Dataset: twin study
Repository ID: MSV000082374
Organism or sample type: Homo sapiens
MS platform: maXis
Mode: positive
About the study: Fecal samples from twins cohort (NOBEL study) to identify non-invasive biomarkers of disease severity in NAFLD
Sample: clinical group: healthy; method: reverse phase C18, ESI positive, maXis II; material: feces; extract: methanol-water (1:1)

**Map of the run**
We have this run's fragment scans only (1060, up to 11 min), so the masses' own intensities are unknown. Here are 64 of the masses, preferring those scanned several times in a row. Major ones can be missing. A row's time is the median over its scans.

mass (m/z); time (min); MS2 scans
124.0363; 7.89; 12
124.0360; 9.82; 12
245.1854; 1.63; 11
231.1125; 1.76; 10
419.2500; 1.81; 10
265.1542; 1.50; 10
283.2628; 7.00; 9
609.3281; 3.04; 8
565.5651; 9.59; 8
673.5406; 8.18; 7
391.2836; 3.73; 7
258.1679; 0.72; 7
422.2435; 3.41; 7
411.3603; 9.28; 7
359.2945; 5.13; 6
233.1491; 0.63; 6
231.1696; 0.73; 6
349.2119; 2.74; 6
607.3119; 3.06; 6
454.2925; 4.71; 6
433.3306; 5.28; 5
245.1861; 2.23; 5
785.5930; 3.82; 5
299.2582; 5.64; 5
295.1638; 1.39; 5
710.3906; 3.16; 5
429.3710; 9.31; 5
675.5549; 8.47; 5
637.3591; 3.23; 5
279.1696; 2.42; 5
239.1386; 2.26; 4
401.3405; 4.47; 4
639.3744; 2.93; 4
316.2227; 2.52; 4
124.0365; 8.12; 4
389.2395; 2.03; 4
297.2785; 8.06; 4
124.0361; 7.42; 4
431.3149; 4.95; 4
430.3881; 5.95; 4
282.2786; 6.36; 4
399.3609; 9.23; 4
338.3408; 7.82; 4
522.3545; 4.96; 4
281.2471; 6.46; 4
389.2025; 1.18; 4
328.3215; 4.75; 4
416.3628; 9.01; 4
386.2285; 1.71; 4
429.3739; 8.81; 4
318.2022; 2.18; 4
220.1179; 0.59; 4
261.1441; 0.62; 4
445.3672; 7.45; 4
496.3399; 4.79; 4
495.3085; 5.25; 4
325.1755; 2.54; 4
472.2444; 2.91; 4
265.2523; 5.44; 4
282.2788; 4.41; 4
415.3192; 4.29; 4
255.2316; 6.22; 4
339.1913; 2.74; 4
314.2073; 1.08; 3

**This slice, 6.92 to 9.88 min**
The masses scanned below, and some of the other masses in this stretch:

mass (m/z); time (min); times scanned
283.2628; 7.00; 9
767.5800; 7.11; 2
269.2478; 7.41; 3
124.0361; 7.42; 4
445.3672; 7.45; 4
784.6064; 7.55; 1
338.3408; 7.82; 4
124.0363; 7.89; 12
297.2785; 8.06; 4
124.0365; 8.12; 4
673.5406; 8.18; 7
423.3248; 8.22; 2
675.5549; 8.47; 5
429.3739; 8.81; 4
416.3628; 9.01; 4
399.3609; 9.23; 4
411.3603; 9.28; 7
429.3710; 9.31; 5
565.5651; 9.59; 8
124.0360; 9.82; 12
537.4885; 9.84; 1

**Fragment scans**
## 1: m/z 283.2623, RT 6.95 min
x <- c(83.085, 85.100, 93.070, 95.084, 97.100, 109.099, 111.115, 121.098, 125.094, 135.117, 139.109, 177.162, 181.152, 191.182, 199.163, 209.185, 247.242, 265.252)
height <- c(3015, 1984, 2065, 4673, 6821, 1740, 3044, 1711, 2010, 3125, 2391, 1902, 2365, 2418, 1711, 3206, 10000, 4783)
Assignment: Ion formula C18H35O2+; adduct and structure open. Estimated probability 1.00.
Structure candidates for C18H34O2 [M+H]+, most likely first:
  5-tetradecyloxolan-2-one, CCCCCCCCCCCCCCC1CCC(=O)O1 0.07
  6-tridecyloxan-2-one, CCCCCCCCCCCCCC1CCCC(=O)O1 0.03
  none of these 0.90
Fragment ions:
  83.085 C6H11+
  85.100 C6H13+ loss of C12H22O2
  93.070 C7H9+
  97.100 C7H13+ loss of C11H22O2
  111.115 C8H15+ loss of C10H20O2
  135.117 C10H15+
  247.242 C18H31+ loss of 2 H2O
  265.252 C18H33O+ loss of H2O

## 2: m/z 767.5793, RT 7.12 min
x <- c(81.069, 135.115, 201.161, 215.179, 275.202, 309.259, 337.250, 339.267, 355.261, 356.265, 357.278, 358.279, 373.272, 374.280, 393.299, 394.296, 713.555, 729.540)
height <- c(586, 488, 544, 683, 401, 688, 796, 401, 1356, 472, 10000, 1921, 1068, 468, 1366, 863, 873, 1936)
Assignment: C48H79O7+; most likely C48H78O7 as [M+H]+. No structure assigned. Estimated probability 0.97. Likely class: Steroids and steroid derivatives.
Fragment ions:
  81.069 C6H9+
  135.115 C10H15+
  215.179 C16H23+
  337.250 C24H33O+
  339.267 C24H35O+
  355.261 C24H35O2+
  357.278 C24H37O2+
  373.272 C24H37O3+
  393.299 C24H41O4+

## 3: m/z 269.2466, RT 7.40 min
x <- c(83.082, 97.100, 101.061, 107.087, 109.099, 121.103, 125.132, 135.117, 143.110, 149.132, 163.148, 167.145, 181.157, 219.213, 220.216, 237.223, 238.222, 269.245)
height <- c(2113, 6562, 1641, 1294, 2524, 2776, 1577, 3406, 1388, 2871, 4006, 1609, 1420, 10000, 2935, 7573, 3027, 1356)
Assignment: Low-mass fragments fit 125.132 C9H17+, 97.100 C7H13+.

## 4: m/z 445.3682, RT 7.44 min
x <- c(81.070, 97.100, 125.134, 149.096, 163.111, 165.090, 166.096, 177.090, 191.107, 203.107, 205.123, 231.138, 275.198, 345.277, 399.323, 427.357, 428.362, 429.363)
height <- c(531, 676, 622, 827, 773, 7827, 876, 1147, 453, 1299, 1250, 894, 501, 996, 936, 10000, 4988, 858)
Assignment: Ion formula C29H49O3+; adduct and structure open. Estimated probability 1.00. Likely class: Prenol lipids.
Fragment ions:
  81.070 C6H9+
  97.100 C7H13+
  149.096 C10H13O+
  163.111 C11H15O+
  165.090 C10H13O2+
  177.090 C11H13O2+
  191.107 C12H15O2+
  231.138 C15H19O2+
  275.198 C18H27O2+ loss of C11H22O
  345.277 C23H37O2+ loss of C6H12O
  399.323 C27H43O2+ loss of C2H6O
  427.357 C29H47O2+ loss of H2O

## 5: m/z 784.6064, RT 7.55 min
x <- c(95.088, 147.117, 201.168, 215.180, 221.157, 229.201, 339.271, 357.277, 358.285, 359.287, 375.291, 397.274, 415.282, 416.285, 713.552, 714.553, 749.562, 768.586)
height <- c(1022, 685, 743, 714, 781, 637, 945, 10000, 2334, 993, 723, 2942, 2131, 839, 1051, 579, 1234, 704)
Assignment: Ion formula C48H82NO7+; adduct and structure open. Estimated probability 0.92.
Fragment ions:
  147.117 C11H15+
  357.277 C24H37O2+
  358.285 C24H38O2+•
  415.282 C26H39O4+
  713.552 C44H75NO6+•

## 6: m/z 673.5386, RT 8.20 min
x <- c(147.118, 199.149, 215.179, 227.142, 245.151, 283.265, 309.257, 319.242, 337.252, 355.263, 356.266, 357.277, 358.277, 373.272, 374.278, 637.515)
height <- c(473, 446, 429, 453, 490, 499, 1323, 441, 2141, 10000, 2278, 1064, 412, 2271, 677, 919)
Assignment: Level 3: related to *OC1CCC2(C)C(C1)CC(O)C1C2CC(O)C2(C)C(C(C)CCC(=O)O)CCC12 with * = one 15:1 acyl chain, with +C3H6 (+42.0470 Da). Likely C42H72O6, observed as [M+H]+. The formula is firmer than the structure.
Fragment ions:
  215.179 C16H23+
  227.142 C16H19O+
  245.151 C16H21O2+
  319.242 C24H31+
  337.252 C24H33O+
  355.263 C24H35O2+
  373.272 C24H37O3+
  637.515 C42H69O4+ loss of 2 H2O

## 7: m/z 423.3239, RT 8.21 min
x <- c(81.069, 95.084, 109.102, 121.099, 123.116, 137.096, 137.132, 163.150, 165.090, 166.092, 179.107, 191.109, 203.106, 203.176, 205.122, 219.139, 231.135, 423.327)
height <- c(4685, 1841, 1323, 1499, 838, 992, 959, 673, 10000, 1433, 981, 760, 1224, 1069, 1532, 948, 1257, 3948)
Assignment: Ion formula C29H43O2+; adduct and structure open. Estimated probability 1.00.
Fragment ions:
  81.069 C6H9+
  95.084 C7H11+
  123.116 C9H15+
  137.096 C9H13O+
  137.132 C10H17+
  165.090 C10H13O2+
  179.107 C11H15O2+
  203.106 C13H15O2+
  205.122 C13H17O2+
  423.327 precursor

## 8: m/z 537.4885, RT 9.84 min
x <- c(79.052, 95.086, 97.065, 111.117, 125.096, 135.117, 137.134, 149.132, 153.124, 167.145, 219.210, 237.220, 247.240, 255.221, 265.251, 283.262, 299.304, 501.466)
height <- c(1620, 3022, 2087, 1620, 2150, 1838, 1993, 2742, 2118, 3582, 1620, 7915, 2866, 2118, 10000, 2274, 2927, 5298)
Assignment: Ion formula C34H65O4+; adduct and structure open. Estimated probability 1.00.
Fragment ions:
  97.065 C6H9O+
  111.117 C8H15+
  125.096 C8H13O+
  149.132 C11H17+
  219.210 C16H27+
  237.220 C16H29O+
  247.240 C18H31+
  265.251 C18H33O+
  283.262 C18H35O2+
  501.466 C34H61O2+ loss of 2 H2O

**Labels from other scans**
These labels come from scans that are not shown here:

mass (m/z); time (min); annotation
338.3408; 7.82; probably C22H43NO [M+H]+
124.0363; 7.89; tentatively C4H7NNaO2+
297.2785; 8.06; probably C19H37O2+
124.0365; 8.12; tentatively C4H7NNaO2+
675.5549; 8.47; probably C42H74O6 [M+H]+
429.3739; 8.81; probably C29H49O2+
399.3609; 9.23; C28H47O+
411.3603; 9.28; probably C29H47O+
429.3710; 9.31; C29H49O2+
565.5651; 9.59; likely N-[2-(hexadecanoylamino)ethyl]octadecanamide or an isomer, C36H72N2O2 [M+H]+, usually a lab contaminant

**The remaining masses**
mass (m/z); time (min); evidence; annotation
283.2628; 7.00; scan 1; C18H35O2+
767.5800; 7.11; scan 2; probably C48H78O7 [M+H]+
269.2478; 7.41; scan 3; not assigned
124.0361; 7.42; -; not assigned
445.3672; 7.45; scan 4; C29H49O3+
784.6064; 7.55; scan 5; C48H82NO7+
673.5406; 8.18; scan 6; probably C42H72O6 [M+H]+
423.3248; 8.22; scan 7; C29H43O2+
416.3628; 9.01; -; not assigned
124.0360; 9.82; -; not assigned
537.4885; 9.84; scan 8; C34H65O4+